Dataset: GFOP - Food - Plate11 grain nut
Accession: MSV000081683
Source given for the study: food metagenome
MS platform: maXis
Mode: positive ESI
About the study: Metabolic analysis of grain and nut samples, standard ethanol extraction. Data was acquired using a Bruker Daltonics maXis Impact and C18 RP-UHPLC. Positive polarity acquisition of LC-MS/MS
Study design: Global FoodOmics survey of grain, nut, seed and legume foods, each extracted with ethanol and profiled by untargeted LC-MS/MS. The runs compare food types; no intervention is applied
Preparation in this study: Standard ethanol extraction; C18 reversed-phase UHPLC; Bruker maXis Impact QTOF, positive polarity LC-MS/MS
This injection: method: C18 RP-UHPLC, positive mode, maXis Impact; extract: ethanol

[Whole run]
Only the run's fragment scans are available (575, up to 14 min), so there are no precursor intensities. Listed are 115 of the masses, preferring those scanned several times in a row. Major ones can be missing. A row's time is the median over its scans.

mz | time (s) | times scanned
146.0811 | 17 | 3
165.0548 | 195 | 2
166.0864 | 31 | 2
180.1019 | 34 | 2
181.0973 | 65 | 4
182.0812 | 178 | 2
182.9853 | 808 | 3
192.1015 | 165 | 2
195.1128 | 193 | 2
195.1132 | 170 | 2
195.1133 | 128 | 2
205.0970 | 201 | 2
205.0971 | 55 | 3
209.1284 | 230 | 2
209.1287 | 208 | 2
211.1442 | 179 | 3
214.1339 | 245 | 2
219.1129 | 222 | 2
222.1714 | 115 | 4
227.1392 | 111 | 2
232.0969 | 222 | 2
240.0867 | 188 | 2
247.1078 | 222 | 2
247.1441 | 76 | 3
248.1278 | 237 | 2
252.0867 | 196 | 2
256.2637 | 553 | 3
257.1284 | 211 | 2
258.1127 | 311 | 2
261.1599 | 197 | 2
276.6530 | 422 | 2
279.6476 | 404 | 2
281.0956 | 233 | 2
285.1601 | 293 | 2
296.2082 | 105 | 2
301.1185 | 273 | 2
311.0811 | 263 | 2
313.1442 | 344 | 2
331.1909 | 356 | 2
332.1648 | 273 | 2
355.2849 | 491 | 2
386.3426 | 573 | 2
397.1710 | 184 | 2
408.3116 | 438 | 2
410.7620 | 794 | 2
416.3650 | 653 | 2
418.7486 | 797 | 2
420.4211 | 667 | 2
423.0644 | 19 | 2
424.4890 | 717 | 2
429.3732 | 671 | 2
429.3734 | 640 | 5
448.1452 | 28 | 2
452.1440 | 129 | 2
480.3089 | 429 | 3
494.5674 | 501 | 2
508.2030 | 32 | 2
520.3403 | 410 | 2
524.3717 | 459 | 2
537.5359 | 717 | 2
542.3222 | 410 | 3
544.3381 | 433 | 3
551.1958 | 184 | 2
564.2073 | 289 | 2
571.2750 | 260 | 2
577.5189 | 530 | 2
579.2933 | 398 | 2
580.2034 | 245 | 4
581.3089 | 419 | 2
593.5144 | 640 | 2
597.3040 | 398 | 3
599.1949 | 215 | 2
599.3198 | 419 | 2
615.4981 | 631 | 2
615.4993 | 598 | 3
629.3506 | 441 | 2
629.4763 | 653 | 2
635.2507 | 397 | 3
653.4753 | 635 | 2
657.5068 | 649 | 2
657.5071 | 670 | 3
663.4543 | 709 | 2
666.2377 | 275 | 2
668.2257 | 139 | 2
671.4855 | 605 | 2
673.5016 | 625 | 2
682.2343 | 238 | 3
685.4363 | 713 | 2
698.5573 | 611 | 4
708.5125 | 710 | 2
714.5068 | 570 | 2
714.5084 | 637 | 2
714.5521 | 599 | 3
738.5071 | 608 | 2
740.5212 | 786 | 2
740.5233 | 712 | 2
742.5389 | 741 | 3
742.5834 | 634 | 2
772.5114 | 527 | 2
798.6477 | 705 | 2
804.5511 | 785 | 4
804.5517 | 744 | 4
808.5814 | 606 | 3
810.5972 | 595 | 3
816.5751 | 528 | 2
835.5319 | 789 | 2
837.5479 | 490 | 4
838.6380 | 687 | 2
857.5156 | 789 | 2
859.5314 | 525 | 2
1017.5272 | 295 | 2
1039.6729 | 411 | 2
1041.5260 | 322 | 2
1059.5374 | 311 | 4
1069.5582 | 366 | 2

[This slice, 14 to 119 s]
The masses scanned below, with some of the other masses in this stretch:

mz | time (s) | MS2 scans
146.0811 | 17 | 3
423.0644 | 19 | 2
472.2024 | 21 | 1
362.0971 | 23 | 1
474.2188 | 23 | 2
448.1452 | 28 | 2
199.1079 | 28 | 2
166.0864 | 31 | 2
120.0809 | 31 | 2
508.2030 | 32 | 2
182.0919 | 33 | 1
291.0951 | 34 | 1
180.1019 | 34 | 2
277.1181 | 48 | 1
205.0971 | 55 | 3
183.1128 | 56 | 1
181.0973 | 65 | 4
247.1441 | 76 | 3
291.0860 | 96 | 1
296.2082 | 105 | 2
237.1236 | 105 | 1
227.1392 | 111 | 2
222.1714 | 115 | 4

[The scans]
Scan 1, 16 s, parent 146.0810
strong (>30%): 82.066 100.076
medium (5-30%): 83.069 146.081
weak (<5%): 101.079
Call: [M+H]+ of C6H11NO3; best candidate, uncertain: CN1CC(O)CC1C(=O)O. (p = 0.62).
Peak formulas, by exact mass:
146.081 = C6H12NO3+ (precursor)
100.076 = C5H10NO+ (CH2O2 lost)
82.066 = C5H8N+ (CH2O2 + H2O lost)
Possible structures for C6H11NO3 [M+H]+ (probability):
CN1CC(O)CC1C(=O)O, p=0.62
O=C(O)C1CCC(O)CN1, p=0.07
(4-hydroxy-1-methylpyrrolidin-2-yl) formate, CN1CC(O)CC1OC=O, p=0.04
something else, p=0.27

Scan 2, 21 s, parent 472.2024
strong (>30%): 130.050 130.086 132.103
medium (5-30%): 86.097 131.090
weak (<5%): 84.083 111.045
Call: Ion formula probably C18H34NO13+. (p = 0.87).
Peak formulas, by exact mass:
132.103 = C6H14NO2+
130.086 = C6H12NO2+
130.050 = C5H8NO3+
111.045 = C6H7O2+
86.097 = C5H12N+

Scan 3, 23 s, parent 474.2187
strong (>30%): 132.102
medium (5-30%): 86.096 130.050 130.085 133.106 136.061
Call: By mass alone: 132.102 C6H14NO2+, 130.050 C5H8NO3+, 86.096 C5H12N+.

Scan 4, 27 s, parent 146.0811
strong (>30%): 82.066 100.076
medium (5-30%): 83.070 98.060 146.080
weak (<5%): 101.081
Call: Ion C6H12NO3+, likely [M+H]+ of C6H11NO3; structure open. (p = 0.81).
Peak formulas, by exact mass:
146.080 = C6H12NO3+ (precursor)
100.076 = C5H10NO+ (CH2O2 lost)
98.060 = C5H8NO+ (CH4O2 lost)
82.066 = C5H8N+ (CH2O2 + H2O lost)
Possible structures for C6H11NO3 [M+H]+ (probability):
CN1CC(O)CC1C(=O)O, p=0.24
O=C(O)C1CCC(O)CN1, p=0.07
5-hydroxy-3-methylpyrrolidine-2-carboxylic acid, CC1CC(O)NC1C(=O)O, p=0.03
something else, p=0.66

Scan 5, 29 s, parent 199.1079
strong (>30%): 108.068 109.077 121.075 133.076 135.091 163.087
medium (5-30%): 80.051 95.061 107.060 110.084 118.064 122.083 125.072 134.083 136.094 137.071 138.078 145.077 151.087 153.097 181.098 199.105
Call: Ion C9H15N2O3+, likely [M+H]+ of C9H14N2O3; structure open. (p = 1.00).
Peak formulas, by exact mass:
163.087 = C9H11N2O+ (2 H2O lost)
151.087 = C8H11N2O+ (CH4O2 lost)
145.077 = C9H9N2+ (3 H2O lost)
137.071 = C7H9N2O+ (C2H6O2 lost)
135.091 = C8H11N2+ (CH2O2 + H2O lost)
133.076 = C8H9N2+
125.072 = C6H9N2O+ (C3H6O2 lost)
121.075 = C7H9N2+ (C2H6O3 lost)
109.077 = C6H9N2+ (C3H6O3 lost)
108.068 = C6H8N2+•
107.060 = C6H7N2+ (C3H8O3 lost)
95.061 = C5H7N2+ (C4H8O3 lost)
Possible structures for C9H14N2O3 [M+H]+ (probability):
2-Methyl-3-(2',3',4'-trihydroxybutyl)pyrazine, Cc1nccnc1CC(O)C(O)CO, p=0.36
4-(6-methylpyrazin-2-yl)butane-1,2,3-triol, Cc1cncc(CC(O)C(O)CO)n1, p=0.17
something else, p=0.47

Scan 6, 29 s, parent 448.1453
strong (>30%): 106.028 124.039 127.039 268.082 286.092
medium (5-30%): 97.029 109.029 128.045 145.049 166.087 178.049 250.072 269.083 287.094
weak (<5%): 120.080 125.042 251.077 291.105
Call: Ion C18H26NO12+, likely [M+H]+ of C18H25NO12; structure open. (p = 0.99).
Peak formulas, by exact mass:
286.092 = C12H16NO7+ (C6H10O5 lost)
268.082 = C12H14NO6+ (C6H12O6 lost)
250.072 = C12H12NO5+ (C6H14O7 lost)
166.087 = C9H12NO2+
145.049 = C6H9O4+
127.039 = C6H7O3+
124.039 = C6H6NO2+
109.029 = C6H5O2+
106.028 = C6H4NO+
97.029 = C5H5O2+
Possible structures for C18H25NO12 [M+H]+ (probability):
O=C(OCC1OC(OC2(CO)OC(CO)C(O)C2O)C(O)C(O)C1O)c1cccnc1 (in silico), p=0.16
O=C(OCC1OC(OC2OC(CO)C(O)C(O)C2O)C(O)C(O)C1O)c1cccnc1 (in silico), p=0.05
something else, p=0.79

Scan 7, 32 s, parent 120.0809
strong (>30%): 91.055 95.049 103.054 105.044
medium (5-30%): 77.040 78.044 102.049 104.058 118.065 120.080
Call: Ion formula C8H10N+; adduct and structure open. Possibly formed in the source.

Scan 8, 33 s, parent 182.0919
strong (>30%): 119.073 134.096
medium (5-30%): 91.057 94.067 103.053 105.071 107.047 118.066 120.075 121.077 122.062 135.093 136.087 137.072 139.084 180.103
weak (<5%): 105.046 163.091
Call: By mass alone: 136.087 C7H10N3+.

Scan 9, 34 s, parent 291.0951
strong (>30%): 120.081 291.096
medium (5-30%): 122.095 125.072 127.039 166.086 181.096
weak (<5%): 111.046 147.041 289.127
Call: Ion formula probably C12H16N2NaO5+. Another ion of the same compound would help confirm this. (p = 0.69).
Peak formulas, by exact mass:
291.096 = C12H16N2NaO5+ (precursor)
166.086 = C9H12NO2+ (C3H4NNaO3 lost)
147.041 = C7H8NaO2+ (C5H8N2O3 lost)
127.039 = C6H7O3+ (C6H9N2NaO2 lost)
125.072 = C6H9N2O+ (C6H7NaO4 lost)
122.095 = C6H13NNa+ (C6H3NO5 lost)
120.081 = C8H10N+ (C4H6NNaO5 lost)

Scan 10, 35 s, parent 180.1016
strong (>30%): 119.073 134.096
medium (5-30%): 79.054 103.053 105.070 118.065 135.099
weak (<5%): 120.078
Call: Ion C10H14NO2+, likely [M+H]+ of C10H13NO2; structure open. (p = 0.99).
Peak formulas, by exact mass:
134.096 = C9H12N+ (CH2O2 lost)
119.073 = C8H9N+•
118.065 = C8H8N+ (C2H6O2 lost)
105.070 = C8H9+ (C2H5NO2 lost)
79.054 = C6H7+ (C4H7NO2 lost)
Possible structures for C10H13NO2 [M+H]+ (probability):
N-Methylphenylalanine, CNC(Cc1ccccc1)C(=O)O, p=0.46
something else, p=0.54

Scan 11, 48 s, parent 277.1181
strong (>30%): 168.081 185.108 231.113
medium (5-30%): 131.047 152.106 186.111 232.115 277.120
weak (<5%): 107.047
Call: Ion C14H17N2O4+, likely [M+H]+ of C14H16N2O4; structure open. (p = 0.97).
Peak formulas, by exact mass:
277.120 = C14H17N2O4+ (precursor)
231.113 = C13H15N2O2+ (CH2O2 lost)
185.108 = C12H13N2+ (C2H4O4 lost)
168.081 = C12H10N+ (C2H7NO4 lost)
Possible structures for C14H16N2O4 [M+H]+ (probability):
N#CCCC(NC(Cc1ccccc1)C(=O)O)C(=O)O (in silico), p=0.16
something else, p=0.84

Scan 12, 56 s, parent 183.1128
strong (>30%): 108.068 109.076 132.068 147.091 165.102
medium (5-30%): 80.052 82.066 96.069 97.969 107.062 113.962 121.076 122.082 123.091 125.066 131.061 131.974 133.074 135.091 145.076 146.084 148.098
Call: Ion C9H15N2O2+, likely [M+H]+ of C9H14N2O2; structure open. (p = 0.98).
Peak formulas, by exact mass:
165.102 = C9H13N2O+ (H2O lost)
147.091 = C9H11N2+ (2 H2O lost)
146.084 = C9H10N2+•
132.068 = C8H8N2+•
131.061 = C8H7N2+
123.091 = C7H11N2+ (C2H4O2 lost)
121.076 = C7H9N2+ (C2H6O2 lost)
109.076 = C6H9N2+ (C3H6O2 lost)
108.068 = C6H8N2+•

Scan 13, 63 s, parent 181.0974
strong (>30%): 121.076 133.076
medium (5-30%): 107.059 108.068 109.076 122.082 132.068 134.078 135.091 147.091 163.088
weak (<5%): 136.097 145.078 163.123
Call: Ion formula probably C9H13N2O2+. This spectrum alone may not be enough to confirm it. (p = 0.75).
Peak formulas, by exact mass:
163.088 = C9H11N2O+ (H2O lost)
135.091 = C8H11N2+ (CH2O2 lost)
133.076 = C8H9N2+ (CH4O2 lost)
121.076 = C7H9N2+ (C2H4O2 lost)
109.076 = C6H9N2+ (C3H4O2 lost)
108.068 = C6H8N2+•

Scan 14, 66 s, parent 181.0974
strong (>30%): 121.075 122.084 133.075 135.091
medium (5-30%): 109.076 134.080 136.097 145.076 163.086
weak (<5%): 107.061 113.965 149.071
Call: Ion formula probably C9H13N2O2+. This spectrum alone may not be enough to confirm it. (p = 0.78).
Peak formulas, by exact mass:
163.086 = C9H11N2O+ (H2O lost)
149.071 = C8H9N2O+ (CH4O lost)
145.076 = C9H9N2+ (2 H2O lost)
135.091 = C8H11N2+ (CH2O2 lost)
133.075 = C8H9N2+ (CH4O2 lost)
122.084 = C7H10N2+•
121.075 = C7H9N2+ (C2H4O2 lost)
109.076 = C6H9N2+ (C3H4O2 lost)
107.061 = C6H7N2+ (C3H6O2 lost)

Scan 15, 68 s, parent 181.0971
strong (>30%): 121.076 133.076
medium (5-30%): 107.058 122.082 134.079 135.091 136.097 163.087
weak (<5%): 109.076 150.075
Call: Neutral losses: CH2O2 to 135.091, C2H4O2 to 121.076. Tentative formulas, best first: C9H13N2O2+, score 0.75. Under C9H13N2O2+: assigned ions: 163.087 C9H11N2O+, 133.076 C8H9N2+, 121.076 C7H9N2+, 109.076 C6H9N2+.

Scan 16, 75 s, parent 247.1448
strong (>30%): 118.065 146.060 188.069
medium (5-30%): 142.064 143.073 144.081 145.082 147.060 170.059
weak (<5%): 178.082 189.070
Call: By mass alone: 144.081 C10H10N+, 118.065 C8H8N+.

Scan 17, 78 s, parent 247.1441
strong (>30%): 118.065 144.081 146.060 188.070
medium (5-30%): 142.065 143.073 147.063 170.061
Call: Ion formula C14H19N2O2+; adduct and structure open. (p = 1.00).
Peak formulas, by exact mass:
188.070 = C11H10NO2+ (C3H9N lost)
170.061 = C11H8NO+
146.060 = C9H8NO+ (C5H11NO lost)
144.081 = C10H10N+ (C4H9NO2 lost)
143.073 = C10H9N+•
142.065 = C10H8N+ (C4H11NO2 lost)
118.065 = C8H8N+ (C6H11NO2 lost)

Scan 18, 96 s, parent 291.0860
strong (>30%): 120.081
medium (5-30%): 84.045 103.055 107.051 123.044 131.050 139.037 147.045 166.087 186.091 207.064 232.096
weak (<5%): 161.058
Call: By mass alone: 123.044 C7H7O2+, 120.081 C8H10N+, 103.055 C8H7+, 84.045 C4H6NO+.

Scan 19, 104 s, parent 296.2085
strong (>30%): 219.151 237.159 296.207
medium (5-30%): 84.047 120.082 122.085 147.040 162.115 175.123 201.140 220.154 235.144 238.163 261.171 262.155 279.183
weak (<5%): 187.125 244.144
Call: Ion formula probably C14H26N5O2+. (p = 0.51).
Peak formulas, by exact mass:
296.207 = C14H26N5O2+ (precursor)
279.183 = C14H23N4O2+ (NH3 lost)
261.171 = C14H21N4O+ (H2O + NH3 lost)
237.159 = C13H21N2O2+ (CH5N3 lost)
235.144 = C13H19N2O2+ (CH7N3 lost)
219.151 = C13H19N2O+ (CH7N3O lost)
201.140 = C13H17N2+
175.123 = C11H15N2+ (C3H11N3O2 lost)
120.082 = C8H10N+ (C6H16N4O2 lost)

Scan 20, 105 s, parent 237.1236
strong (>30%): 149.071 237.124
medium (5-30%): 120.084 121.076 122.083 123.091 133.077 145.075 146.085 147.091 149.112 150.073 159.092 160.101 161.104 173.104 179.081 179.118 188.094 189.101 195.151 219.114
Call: Ion formula probably C12H17N2O3+. This spectrum alone may not be enough to confirm it. (p = 0.77).
Peak formulas, by exact mass:
237.124 = C12H17N2O3+ (precursor)
219.114 = C12H15N2O2+ (H2O lost)
179.118 = C10H15N2O+ (C2H2O2 lost)
179.081 = C9H11N2O2+ (C3H6O lost)
160.101 = C10H12N2+•
159.092 = C10H11N2+ (C2H6O3 lost)
149.071 = C8H9N2O+ (C4H8O2 lost)
147.091 = C9H11N2+ (C3H6O3 lost)
133.077 = C8H9N2+ (C4H8O3 lost)
123.091 = C7H11N2+ (C5H6O3 lost)
121.076 = C7H9N2+ (C5H8O3 lost)

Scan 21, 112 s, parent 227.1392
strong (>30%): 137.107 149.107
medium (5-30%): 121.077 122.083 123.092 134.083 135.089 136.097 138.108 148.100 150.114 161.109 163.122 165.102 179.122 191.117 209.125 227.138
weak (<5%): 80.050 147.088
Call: Ion C11H19N2O3+, likely [M+H]+ of C11H18N2O3; structure open. (p = 0.99).
Peak formulas, by exact mass:
227.138 = C11H19N2O3+ (precursor)
165.102 = C9H13N2O+ (C2H6O2 lost)
161.109 = C10H13N2+
149.107 = C9H13N2+ (C2H6O3 lost)
137.107 = C8H13N2+ (C3H6O3 lost)
136.097 = C5H14NO3+ (C6H5N lost)
123.092 = C7H11N2+ (C4H8O3 lost)
122.083 = C7H10N2+•
121.077 = C7H9N2+ (C4H10O3 lost)
80.050 = C5H6N+ (C6H13NO3 lost)

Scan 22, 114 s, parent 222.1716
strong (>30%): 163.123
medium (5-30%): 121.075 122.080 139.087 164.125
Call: Ion C11H20N5+, likely [M+H]+ of C11H19N5; structure open. This scan alone may not settle the call. (p = 0.89).
Peak formulas, by exact mass:
163.123 = C10H15N2+ (CH5N3 lost)

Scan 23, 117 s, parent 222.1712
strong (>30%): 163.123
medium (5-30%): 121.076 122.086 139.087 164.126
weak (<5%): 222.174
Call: Ion C11H20N5+, likely [M+H]+ of C11H19N5; structure open. This scan alone may not settle the call. (p = 0.89).
Peak formulas, by exact mass:
222.174 = C11H20N5+ (precursor)
163.123 = C10H15N2+ (CH5N3 lost)
121.076 = C7H9N2+ (C4H11N3 lost)

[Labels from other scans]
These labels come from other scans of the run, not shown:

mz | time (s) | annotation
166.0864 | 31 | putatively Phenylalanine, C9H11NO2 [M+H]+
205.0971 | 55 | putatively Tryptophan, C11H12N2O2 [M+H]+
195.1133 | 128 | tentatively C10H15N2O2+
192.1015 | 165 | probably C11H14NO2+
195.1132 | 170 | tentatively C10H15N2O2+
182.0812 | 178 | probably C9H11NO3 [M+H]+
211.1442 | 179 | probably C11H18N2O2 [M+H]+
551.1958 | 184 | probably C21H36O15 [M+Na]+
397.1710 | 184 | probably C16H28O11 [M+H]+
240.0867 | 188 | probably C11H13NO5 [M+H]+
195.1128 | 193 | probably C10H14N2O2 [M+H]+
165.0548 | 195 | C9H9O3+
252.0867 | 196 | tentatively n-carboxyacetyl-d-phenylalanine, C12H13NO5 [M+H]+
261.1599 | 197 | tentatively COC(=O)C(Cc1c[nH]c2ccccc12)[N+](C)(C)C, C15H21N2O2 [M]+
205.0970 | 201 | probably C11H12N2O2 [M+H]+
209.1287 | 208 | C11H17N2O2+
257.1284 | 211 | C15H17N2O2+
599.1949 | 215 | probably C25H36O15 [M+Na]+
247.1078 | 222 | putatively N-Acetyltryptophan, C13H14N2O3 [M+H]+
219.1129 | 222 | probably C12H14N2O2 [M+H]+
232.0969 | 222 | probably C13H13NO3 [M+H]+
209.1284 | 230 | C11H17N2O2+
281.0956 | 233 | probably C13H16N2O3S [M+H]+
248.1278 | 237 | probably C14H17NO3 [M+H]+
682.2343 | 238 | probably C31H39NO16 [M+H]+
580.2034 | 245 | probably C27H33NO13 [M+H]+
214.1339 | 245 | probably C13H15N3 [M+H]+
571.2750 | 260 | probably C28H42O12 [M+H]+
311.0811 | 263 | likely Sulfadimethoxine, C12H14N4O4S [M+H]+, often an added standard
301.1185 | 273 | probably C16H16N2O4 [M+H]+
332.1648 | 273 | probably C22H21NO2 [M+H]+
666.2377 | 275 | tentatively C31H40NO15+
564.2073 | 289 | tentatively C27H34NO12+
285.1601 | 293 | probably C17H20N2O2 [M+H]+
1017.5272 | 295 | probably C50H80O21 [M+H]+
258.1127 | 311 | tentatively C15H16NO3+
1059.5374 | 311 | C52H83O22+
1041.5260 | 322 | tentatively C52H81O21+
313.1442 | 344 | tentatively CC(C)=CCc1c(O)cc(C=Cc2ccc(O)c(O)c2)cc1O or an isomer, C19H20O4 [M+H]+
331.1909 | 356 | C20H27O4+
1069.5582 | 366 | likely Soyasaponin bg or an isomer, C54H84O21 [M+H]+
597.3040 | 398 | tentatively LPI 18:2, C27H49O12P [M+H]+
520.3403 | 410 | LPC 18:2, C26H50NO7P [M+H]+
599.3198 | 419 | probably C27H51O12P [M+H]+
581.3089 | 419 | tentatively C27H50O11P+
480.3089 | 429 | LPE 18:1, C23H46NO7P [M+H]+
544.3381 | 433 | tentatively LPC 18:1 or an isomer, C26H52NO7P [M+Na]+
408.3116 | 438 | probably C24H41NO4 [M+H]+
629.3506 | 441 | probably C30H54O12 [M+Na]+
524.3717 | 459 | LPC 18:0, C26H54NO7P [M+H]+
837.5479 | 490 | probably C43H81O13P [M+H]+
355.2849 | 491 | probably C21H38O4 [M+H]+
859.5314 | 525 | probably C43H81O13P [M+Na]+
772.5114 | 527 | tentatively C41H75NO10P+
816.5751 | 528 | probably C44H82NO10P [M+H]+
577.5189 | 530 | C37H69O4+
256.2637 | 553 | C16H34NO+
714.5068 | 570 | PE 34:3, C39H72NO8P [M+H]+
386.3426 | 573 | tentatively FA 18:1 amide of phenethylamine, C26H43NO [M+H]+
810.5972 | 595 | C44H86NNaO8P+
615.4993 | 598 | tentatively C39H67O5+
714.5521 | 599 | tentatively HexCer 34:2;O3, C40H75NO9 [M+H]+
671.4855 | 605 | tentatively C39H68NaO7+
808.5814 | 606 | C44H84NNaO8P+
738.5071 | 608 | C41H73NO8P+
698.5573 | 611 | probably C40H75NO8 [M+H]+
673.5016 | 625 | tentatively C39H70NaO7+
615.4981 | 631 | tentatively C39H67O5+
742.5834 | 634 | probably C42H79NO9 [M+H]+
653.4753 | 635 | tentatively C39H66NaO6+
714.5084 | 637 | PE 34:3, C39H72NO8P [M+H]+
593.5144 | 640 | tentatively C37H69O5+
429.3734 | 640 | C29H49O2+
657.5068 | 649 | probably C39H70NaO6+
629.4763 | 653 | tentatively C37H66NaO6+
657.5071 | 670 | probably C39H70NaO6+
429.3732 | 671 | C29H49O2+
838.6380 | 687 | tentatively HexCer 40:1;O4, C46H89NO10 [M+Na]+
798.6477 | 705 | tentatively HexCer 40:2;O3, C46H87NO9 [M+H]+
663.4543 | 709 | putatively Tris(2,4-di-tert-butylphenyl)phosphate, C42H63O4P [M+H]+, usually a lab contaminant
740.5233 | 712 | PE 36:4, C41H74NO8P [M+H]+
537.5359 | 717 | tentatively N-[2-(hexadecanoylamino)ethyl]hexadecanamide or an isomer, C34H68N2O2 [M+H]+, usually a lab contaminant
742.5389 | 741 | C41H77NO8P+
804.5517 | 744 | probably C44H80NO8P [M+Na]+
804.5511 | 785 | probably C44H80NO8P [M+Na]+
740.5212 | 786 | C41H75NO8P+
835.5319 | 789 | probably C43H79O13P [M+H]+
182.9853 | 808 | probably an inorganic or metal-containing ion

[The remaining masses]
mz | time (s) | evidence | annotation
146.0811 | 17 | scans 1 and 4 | tentatively CN1CC(O)CC1C(=O)O, C6H11NO3 [M+H]+
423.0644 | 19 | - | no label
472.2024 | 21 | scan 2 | tentatively C18H34NO13+
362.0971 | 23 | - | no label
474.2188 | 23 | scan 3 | no label
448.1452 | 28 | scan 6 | probably C18H25NO12 [M+H]+
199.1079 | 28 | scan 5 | probably C9H14N2O3 [M+H]+
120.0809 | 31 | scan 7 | probably C8H10N+
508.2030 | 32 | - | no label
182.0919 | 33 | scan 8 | no label
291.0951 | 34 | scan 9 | tentatively C12H16N2NaO5+
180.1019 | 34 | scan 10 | probably C10H13NO2 [M+H]+
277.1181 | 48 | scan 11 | probably C14H16N2O4 [M+H]+
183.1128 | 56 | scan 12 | probably C9H14N2O2 [M+H]+
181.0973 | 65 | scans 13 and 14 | tentatively C9H13N2O2+
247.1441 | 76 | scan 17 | C14H19N2O2+
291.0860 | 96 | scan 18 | no label
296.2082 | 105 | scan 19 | tentatively C14H26N5O2+
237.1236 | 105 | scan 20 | tentatively C12H17N2O3+
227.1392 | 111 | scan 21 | probably C11H18N2O3 [M+H]+
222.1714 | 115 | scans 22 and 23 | probably C11H19N5 [M+H]+
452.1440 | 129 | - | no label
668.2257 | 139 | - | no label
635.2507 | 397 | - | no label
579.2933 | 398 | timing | probably [M+H-H2O]+ of the molecule that gives 597.3040 (tentatively LPI 18:2)
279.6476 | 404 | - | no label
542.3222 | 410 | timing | probably [M+Na]+ of the molecule that gives 520.3403 (LPC 18:2)
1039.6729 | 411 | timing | probably [2M+H]+ of the molecule that gives 520.3403 (LPC 18:2)
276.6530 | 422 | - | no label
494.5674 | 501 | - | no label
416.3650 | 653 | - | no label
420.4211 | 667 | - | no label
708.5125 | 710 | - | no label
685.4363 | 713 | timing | probably [M+Na]+ of the molecule that gives 663.4543 (putatively Tris(2,4-di-tert-butylphenyl)phosphate), usually a lab contaminant
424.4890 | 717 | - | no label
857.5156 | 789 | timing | probably [M+Na]+ of the molecule that gives 835.5319 (C43H79O13P)
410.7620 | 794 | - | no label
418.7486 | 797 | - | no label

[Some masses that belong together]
- At 398 s, 2 masses probably come from one molecule, tentatively LPI 18:2 (C27H49O12P): 597.3040 [M+H]+ and 579.2933 [M+H-H2O]+.
- At 410 s, 3 masses probably come from one molecule, LPC 18:2 (C26H50NO7P): 520.3403 [M+H]+, 542.3222 [M+Na]+ and 1039.6729 [2M+H]+.
- At 709 s, 2 masses probably come from one molecule, putatively Tris(2,4-di-tert-butylphenyl)phosphate (C42H63O4P), usually a lab contaminant: 663.4543 [M+H]+ and 685.4363 [M+Na]+.
- At 789 s, 2 masses probably come from one molecule, C43H79O13P: 835.5319 [M+H]+ and 857.5156 [M+Na]+.